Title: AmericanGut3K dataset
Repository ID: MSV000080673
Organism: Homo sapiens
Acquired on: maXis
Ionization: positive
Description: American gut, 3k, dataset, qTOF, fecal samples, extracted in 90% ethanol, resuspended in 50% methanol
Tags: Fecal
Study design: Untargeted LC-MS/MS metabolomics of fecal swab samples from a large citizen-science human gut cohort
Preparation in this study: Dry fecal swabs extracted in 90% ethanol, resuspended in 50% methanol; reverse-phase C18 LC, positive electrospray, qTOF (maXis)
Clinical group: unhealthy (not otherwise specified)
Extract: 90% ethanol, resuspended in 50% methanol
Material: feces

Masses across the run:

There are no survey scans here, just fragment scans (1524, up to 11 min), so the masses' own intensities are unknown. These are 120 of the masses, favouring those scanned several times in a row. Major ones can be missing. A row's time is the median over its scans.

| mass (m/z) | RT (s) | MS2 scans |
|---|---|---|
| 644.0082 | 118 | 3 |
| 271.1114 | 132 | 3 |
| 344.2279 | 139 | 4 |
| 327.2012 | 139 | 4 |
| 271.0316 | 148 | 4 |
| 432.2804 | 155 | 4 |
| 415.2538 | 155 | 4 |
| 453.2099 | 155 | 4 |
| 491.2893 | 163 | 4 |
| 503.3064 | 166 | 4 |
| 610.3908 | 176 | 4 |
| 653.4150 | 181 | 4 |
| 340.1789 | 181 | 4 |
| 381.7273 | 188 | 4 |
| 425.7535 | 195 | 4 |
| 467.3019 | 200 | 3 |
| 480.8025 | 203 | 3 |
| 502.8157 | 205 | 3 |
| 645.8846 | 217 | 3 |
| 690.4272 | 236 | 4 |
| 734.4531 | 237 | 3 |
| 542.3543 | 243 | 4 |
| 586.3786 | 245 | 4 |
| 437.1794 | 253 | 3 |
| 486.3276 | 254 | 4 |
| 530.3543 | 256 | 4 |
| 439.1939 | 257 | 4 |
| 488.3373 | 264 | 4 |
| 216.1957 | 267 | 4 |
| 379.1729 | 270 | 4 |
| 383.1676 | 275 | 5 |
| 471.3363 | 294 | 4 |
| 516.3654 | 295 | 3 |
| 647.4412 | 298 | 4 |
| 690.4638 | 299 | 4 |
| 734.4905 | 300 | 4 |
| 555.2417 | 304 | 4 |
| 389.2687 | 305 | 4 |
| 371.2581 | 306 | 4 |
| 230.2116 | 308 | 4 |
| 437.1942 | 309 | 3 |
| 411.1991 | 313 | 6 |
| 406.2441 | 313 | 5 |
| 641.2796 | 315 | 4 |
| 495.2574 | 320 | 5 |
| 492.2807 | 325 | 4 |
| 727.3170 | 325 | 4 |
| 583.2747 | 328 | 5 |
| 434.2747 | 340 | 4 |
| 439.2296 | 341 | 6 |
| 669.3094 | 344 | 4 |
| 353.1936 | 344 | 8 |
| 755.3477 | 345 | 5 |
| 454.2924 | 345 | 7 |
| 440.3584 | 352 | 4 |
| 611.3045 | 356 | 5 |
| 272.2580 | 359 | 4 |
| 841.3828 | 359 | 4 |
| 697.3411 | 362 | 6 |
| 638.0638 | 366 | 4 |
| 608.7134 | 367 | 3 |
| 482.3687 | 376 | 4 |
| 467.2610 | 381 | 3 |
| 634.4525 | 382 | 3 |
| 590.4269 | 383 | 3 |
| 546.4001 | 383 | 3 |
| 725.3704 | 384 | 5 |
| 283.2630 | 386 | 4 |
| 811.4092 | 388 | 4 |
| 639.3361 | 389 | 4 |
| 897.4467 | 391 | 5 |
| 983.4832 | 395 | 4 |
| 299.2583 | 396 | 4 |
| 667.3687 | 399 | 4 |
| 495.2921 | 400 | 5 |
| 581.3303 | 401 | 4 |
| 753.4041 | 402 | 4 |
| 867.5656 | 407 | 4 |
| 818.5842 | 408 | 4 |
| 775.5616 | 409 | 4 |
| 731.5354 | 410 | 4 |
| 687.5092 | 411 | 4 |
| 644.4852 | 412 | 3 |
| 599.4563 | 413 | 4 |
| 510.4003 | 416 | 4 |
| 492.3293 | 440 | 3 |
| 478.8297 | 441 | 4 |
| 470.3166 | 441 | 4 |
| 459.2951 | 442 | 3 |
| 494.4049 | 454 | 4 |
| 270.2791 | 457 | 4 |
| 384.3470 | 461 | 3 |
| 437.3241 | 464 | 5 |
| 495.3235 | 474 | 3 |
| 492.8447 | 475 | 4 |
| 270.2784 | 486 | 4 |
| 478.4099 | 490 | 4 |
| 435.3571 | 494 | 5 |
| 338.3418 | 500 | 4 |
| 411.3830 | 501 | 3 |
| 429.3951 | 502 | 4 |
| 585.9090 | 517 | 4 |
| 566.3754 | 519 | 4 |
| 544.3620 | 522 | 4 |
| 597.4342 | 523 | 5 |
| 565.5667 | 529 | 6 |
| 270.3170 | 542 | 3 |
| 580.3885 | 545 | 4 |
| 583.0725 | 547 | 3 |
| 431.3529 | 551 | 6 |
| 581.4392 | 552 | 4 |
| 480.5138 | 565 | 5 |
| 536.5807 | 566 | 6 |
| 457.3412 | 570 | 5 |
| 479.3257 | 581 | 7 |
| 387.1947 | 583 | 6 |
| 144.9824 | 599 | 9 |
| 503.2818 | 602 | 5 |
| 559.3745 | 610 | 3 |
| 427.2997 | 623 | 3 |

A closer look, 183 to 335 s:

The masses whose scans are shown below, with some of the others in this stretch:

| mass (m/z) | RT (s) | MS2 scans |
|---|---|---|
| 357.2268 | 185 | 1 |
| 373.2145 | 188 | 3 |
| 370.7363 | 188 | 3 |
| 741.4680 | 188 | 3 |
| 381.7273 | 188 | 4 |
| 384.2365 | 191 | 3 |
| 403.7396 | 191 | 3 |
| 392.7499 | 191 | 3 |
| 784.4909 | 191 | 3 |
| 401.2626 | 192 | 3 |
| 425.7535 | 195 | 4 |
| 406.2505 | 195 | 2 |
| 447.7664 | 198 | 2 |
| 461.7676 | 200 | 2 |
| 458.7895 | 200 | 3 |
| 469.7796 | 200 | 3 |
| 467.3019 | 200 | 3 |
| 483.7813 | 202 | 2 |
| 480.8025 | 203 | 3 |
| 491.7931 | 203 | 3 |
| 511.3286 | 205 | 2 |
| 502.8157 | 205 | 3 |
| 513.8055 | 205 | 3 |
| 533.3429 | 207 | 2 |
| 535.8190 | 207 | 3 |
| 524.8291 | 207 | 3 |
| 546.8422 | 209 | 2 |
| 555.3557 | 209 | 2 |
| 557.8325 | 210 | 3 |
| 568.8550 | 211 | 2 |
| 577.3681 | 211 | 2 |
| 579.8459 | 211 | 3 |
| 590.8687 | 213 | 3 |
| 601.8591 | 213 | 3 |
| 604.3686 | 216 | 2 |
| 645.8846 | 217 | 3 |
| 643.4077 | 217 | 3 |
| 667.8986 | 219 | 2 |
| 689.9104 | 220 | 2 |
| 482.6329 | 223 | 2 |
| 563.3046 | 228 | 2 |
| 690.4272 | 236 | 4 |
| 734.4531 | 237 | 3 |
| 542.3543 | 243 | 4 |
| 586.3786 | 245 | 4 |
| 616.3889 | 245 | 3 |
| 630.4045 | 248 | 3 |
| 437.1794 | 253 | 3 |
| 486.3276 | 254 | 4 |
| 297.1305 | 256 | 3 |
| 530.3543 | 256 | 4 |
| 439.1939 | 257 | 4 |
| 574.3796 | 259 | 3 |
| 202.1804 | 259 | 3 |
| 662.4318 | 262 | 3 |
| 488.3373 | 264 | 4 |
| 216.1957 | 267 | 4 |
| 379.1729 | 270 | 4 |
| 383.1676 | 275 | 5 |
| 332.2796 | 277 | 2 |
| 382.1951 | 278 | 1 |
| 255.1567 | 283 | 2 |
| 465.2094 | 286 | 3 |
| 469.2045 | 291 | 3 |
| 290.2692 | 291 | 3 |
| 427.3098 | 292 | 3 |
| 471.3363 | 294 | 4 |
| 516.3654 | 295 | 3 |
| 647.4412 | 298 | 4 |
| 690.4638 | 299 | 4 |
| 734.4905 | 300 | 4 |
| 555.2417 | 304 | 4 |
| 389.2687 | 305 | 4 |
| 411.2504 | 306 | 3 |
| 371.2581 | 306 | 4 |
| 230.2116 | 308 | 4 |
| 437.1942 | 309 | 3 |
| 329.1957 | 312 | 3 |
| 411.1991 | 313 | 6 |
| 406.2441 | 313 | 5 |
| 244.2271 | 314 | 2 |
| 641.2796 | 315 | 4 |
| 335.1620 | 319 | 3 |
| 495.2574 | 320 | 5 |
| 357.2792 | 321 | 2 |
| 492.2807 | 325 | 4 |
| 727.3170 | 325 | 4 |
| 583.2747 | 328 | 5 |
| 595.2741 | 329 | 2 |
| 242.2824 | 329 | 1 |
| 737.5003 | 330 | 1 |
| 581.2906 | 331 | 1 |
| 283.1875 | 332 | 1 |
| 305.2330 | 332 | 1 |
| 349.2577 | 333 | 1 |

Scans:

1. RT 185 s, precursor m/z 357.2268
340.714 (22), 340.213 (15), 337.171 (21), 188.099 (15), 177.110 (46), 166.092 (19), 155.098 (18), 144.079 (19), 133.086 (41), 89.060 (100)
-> Ion formula probably C19H33O6+. Much of the strong signal is not assigned to this ion.

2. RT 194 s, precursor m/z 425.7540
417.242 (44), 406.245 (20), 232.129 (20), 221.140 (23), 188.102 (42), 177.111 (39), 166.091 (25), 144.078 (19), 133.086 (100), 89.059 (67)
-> Small ions: 89.059 C4H9O2+.

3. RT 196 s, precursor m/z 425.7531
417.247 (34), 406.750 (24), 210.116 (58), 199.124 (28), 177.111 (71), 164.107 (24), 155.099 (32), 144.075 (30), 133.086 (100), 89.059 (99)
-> Small ions: 89.059 C4H9O2+.

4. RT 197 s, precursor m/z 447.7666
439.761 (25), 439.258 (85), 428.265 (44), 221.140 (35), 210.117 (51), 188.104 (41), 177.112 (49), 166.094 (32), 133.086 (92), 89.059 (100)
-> Small ions: 89.059 C4H9O2+.

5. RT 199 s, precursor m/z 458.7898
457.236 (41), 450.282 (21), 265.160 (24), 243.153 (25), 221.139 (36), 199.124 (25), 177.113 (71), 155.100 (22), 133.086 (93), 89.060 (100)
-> Small ions: 133.086 C6H13O3+, 89.060 C4H9O2+.

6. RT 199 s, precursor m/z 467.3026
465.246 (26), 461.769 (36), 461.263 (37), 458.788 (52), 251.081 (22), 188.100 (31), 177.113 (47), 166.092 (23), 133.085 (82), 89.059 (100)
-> Ion formula probably C26H43O7+. A better scan would help confirm this. Much of the strong signal is not assigned to this ion.

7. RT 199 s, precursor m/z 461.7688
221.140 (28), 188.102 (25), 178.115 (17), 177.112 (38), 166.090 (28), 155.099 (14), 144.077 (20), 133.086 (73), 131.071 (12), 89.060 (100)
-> Small ions: 133.086 C6H13O3+, 131.071 C6H11O3+, 89.060 C4H9O2+.

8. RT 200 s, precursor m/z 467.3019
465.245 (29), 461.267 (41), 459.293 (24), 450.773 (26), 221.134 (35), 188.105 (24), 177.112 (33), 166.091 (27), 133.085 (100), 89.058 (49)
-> Ion formula probably C26H43O7+. A better scan would help confirm this.

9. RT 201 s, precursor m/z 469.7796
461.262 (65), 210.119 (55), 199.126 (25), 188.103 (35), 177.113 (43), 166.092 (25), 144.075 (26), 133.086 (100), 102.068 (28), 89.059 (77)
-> Small ions: 89.059 C4H9O2+.

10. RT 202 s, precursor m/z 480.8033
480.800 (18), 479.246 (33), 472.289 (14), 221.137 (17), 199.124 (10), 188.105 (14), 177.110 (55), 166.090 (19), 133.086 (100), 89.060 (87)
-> Small ions: 133.086 C6H13O3+, 89.060 C4H9O2+.

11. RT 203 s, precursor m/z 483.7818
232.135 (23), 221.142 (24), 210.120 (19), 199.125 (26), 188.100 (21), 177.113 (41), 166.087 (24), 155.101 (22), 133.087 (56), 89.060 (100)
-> Small ions: 89.060 C4H9O2+.

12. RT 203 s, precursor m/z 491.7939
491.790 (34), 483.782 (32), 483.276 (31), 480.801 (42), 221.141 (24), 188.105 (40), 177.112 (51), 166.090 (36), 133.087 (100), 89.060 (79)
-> Small ions: 89.060 C4H9O2+.

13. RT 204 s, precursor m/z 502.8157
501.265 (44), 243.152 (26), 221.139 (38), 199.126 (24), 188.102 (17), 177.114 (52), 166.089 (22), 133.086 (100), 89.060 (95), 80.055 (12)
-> Small ions: 89.060 C4H9O2+.

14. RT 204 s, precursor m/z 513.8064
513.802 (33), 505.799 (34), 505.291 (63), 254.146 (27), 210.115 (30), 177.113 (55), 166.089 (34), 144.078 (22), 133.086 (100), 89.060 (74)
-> Small ions: 133.086 C6H13O3+, 89.060 C4H9O2+.

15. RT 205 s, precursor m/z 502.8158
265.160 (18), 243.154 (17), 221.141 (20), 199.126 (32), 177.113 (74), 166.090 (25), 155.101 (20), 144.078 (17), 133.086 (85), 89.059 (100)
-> Small ions: 89.059 C4H9O2+.

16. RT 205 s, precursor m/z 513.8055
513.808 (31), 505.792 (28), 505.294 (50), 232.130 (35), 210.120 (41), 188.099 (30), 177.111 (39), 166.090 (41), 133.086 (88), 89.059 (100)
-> Small ions: 133.086 C6H13O3+, 89.059 C4H9O2+.

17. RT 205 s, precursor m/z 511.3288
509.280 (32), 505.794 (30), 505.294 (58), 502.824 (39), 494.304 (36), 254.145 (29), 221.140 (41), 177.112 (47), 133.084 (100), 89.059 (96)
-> Ion formula probably C28H47O8+. A better scan would help confirm this. Much of the strong signal is not assigned to this ion.

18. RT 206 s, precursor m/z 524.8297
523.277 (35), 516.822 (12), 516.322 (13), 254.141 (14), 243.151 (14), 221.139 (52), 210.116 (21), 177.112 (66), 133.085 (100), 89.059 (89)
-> Small ions: 89.059 C4H9O2+.

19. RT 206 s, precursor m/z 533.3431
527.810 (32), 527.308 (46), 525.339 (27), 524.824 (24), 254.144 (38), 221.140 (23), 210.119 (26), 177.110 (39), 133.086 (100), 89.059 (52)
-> Small ions: 133.086 C6H13O3+, 89.059 C4H9O2+.

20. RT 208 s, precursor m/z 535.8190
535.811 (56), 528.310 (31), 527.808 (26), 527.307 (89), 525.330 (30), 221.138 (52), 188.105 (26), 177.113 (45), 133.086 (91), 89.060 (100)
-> Small ions: 133.086 C6H13O3+, 89.060 C4H9O2+.

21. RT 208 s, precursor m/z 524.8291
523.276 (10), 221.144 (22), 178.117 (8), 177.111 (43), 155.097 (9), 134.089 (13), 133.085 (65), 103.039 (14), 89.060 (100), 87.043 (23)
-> Small ions: 103.039 C4H7O3+, 89.060 C4H9O2+, 87.043 C4H7O2+.

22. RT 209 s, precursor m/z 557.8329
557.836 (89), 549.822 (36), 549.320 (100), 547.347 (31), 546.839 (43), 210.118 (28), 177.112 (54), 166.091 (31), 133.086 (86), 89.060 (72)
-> Small ions: 133.086 C6H13O3+, 89.060 C4H9O2+.

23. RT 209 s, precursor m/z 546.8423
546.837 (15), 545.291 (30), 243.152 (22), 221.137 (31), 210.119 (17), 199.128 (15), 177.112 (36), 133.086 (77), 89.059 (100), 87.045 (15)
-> Small ions: 133.086 C6H13O3+, 89.059 C4H9O2+.

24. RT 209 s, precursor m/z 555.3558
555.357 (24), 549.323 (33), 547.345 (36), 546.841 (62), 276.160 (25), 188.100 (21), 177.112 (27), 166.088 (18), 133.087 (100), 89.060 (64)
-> Ion formula probably C30H51O9+. A better scan would help confirm this. Much of the strong signal is not assigned to this ion.

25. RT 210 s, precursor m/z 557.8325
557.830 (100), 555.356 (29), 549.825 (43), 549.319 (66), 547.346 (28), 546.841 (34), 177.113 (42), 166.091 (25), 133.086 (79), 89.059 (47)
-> Small ions: 133.086 C6H13O3+, 89.059 C4H9O2+.

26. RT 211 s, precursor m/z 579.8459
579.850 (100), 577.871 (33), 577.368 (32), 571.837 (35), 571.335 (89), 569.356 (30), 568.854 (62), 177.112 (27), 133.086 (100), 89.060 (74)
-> Small ions: 89.060 C4H9O2+.

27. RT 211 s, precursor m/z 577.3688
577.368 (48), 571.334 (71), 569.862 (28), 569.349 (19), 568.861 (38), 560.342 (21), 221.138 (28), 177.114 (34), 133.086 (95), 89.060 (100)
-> Losses from the precursor: NH3 to 560.342. Small ions: 133.086 C6H13O3+, 89.060 C4H9O2+.

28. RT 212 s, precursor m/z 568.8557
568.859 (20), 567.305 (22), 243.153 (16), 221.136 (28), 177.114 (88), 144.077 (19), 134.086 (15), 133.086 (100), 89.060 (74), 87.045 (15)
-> Small ions: 133.086 C6H13O3+, 89.060 C4H9O2+.

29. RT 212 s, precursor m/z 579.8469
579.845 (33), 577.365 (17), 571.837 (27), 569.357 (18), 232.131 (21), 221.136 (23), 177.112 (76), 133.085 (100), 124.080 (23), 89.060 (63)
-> Small ions: 89.060 C4H9O2+.

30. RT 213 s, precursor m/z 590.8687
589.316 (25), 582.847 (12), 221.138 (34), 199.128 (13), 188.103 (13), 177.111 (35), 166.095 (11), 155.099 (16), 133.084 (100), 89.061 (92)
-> Small ions: 89.061 C4H9O2+.

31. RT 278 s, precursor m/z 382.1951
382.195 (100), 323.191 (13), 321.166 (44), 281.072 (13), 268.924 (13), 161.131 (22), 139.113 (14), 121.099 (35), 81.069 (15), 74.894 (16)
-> Ion formula probably C22H25FN3O2+. A better scan would help confirm this.

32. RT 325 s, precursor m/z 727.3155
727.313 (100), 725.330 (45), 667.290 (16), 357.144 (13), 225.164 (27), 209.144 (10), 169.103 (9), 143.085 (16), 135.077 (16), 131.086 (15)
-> Ion formula probably C33H52NaO16+. Another ion of the same compound would help confirm this.

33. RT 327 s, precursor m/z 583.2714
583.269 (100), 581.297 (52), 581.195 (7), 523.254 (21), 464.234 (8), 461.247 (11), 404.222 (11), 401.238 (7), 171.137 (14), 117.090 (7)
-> Ion formula probably C27H44NaO12+. A better scan would help confirm this. Estimated probability 0.79.
Peak formulas, by exact mass:
- 117.090: C6H13O2+
- 171.137: C10H19O2+
- 401.238: C17H37O10+
- 461.247: C24H38NaO7+
- 464.234: C23H37NaO8+•
- 583.269: C27H44NaO12+ precursor

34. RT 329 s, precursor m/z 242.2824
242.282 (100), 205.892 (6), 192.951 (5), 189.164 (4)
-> Ion formula probably C16H36N+. A better scan would help confirm this.

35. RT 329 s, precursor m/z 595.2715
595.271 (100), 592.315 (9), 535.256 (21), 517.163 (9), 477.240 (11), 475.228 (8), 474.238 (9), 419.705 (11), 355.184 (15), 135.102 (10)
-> Ion formula probably C28H44NaO12+.

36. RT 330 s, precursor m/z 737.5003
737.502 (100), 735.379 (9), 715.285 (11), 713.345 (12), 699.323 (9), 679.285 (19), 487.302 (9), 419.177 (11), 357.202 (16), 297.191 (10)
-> Composition C36H74NaO13+; not identified further. Another ion of the same compound would help confirm this.

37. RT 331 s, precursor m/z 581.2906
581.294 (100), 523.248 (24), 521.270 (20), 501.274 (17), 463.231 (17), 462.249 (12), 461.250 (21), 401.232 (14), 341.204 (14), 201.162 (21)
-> Ion formula probably C28H46NaO11+. A better scan would help confirm this.

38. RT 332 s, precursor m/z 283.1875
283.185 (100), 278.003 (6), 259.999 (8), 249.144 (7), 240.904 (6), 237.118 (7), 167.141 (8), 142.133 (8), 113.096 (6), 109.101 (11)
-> Ion formula probably C14H28NaO4+.

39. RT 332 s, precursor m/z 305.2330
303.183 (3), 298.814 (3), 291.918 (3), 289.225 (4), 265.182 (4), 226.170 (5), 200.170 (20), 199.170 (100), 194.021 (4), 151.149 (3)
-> Ion formula probably C16H33O5+. A better scan would help confirm this. Estimated probability 0.69.
Possible structures for C16H32O5 [M+H]+ (probability):
- 2-[2-(2-hydroxyethoxy)ethoxy]ethyl decanoate, CCCCCCCCCC(=O)OCCOCCOCCO: 15%
- something else: 85%
Peak formulas, by exact mass:
- 199.170: C12H23O2+

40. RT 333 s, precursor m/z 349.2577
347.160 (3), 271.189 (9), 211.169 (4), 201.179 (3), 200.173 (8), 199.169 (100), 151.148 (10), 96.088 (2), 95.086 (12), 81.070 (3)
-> [M+H]+ of C18H36O6, probably 2-[2-[2-(2-hydroxyethoxy)ethoxy]ethoxy]ethyl decanoate, CCCCCCCCCC(=O)OCCOCCOCCOCCO. Estimated probability 0.71. Likely class: Fatty Acyls.
Possible structures for C18H36O6 [M+H]+ (probability):
- 2-[2-[2-(2-hydroxyethoxy)ethoxy]ethoxy]ethyl decanoate, CCCCCCCCCC(=O)OCCOCCOCCOCCO: 71%
- something else: 29%
Peak formulas, by exact mass:
- 95.086: C7H11+
- 151.148: C11H19+
- 199.169: C12H23O2+ (*CCOC(=O)CCCCCCCCC)
- 271.189: C15H27O4+

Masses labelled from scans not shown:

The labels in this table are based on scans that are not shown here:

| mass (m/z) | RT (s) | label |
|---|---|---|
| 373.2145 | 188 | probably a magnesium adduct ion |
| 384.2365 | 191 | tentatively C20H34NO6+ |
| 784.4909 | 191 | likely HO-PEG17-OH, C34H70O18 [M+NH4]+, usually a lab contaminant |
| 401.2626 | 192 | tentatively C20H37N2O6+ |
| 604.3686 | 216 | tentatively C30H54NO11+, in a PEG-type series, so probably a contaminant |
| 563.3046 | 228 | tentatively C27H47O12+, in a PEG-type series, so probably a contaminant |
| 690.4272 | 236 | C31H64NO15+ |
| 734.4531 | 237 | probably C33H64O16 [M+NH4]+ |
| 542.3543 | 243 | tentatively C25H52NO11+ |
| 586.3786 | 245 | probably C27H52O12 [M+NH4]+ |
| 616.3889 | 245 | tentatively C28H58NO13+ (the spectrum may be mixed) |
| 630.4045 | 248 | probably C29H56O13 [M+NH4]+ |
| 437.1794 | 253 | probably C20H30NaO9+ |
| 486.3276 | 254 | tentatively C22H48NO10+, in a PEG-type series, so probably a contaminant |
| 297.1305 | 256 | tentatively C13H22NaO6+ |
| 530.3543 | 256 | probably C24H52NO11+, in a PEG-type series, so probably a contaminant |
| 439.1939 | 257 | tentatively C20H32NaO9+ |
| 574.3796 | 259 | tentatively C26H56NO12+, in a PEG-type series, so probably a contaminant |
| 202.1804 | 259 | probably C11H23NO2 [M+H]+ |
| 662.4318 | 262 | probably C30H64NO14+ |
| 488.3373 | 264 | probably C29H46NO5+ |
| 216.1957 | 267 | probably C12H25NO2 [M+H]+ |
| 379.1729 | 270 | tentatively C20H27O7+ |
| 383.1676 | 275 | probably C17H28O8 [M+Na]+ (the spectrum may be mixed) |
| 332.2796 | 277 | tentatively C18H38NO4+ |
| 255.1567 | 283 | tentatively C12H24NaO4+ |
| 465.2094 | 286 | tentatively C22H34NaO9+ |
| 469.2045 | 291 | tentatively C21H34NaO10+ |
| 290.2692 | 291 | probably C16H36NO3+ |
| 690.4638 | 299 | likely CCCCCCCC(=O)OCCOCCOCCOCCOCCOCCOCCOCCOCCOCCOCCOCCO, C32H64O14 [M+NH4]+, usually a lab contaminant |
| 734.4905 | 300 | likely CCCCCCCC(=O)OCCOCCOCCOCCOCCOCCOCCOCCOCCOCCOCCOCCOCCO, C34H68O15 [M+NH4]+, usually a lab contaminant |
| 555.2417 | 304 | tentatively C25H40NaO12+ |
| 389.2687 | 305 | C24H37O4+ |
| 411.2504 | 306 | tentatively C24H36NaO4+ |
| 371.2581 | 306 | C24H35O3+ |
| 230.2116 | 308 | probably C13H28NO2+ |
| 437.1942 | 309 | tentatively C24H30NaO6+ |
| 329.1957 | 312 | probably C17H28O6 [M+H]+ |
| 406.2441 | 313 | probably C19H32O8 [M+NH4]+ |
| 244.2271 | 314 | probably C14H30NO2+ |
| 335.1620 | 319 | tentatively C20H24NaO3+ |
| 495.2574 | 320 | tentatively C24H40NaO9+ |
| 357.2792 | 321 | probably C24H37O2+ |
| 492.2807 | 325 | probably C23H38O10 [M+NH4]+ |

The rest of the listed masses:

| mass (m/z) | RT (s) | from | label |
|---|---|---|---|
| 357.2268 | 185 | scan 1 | tentatively C19H33O6+ (the spectrum may be mixed) |
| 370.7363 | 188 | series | likely an ethoxylated polymer, one of a series with steps of C2H4O |
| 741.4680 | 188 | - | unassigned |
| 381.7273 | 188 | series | likely an ethoxylated polymer, one of a series with steps of C2H4O |
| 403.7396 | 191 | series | likely an ethoxylated polymer, one of a series with steps of C2H4O |
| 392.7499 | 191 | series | likely an ethoxylated polymer, one of a series with steps of C2H4O |
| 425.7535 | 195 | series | likely an ethoxylated polymer, one of a series with steps of C2H4O |
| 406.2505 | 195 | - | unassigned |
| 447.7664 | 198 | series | likely an ethoxylated polymer, one of a series with steps of C2H4O |
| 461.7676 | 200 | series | likely an ethoxylated polymer, one of a series with steps of C2H4O |
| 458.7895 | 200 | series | likely an ethoxylated polymer, one of a series with steps of C2H4O |
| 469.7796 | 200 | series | likely an ethoxylated polymer, one of a series with steps of C2H4O |
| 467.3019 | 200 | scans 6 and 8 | tentatively C26H43O7+ (the spectrum may be mixed), in a PEG-type series, so probably a contaminant |
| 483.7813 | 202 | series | likely an ethoxylated polymer, one of a series with steps of C2H4O |
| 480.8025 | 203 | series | likely an ethoxylated polymer, one of a series with steps of C2H4O |
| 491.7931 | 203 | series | likely an ethoxylated polymer, one of a series with steps of C2H4O |
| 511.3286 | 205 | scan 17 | tentatively C28H47O8+ (the spectrum may be mixed), in a PEG-type series, so probably a contaminant |
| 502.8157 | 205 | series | likely an ethoxylated polymer, one of a series with steps of C2H4O |
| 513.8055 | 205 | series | likely an ethoxylated polymer, one of a series with steps of C2H4O |
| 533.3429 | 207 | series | likely an ethoxylated polymer, one of a series with steps of C2H4O |
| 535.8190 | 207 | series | likely an ethoxylated polymer, one of a series with steps of C2H4O |
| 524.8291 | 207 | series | likely an ethoxylated polymer, one of a series with steps of C2H4O |
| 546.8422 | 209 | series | likely an ethoxylated polymer, one of a series with steps of C2H4O |
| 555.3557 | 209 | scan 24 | tentatively C30H51O9+ (the spectrum may be mixed), in a PEG-type series, so probably a contaminant |
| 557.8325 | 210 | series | likely an ethoxylated polymer, one of a series with steps of C2H4O |
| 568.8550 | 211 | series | likely an ethoxylated polymer, one of a series with steps of C2H4O |
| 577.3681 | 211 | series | likely an ethoxylated polymer, one of a series with steps of C2H4O |
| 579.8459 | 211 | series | likely an ethoxylated polymer, one of a series with steps of C2H4O |
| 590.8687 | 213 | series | likely an ethoxylated polymer, one of a series with steps of C2H4O |
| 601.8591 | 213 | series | likely an ethoxylated polymer, one of a series with steps of C2H4O |
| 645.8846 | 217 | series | likely an ethoxylated polymer, one of a series with steps of C2H4O |
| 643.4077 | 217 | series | likely an ethoxylated polymer, one of a series with steps of C2H4O |
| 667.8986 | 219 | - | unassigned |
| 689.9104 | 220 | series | likely an ethoxylated polymer, one of a series with steps of C2H4O |
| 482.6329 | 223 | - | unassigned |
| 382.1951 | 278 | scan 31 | tentatively C22H25FN3O2+ |
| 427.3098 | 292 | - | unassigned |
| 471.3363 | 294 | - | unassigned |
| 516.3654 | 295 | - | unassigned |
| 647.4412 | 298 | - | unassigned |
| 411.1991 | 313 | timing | probably [M+Na]+ of the molecule that gives 406.2441 (C19H32O8) |
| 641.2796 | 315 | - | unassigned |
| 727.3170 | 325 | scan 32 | tentatively C33H52NaO16+ |
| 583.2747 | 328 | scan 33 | tentatively C27H44NaO12+ |
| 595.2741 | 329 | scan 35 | tentatively C28H44NaO12+ |
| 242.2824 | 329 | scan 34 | tentatively C16H36N+ |
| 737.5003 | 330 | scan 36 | probably C36H74NaO13+ |
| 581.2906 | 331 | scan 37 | tentatively C28H46NaO11+ |
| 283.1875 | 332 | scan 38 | tentatively C14H28NaO4+ |
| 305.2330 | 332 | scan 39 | tentatively C16H33O5+ |
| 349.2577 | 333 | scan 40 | likely 2-[2-[2-(2-hydroxyethoxy)ethoxy]ethoxy]ethyl decanoate, C18H36O6 [M+H]+, usually a lab contaminant |

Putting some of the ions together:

- At 313 s, 2 masses probably come from one molecule, C19H32O8: 406.2441 [M+NH4]+ and 411.1991 [M+Na]+.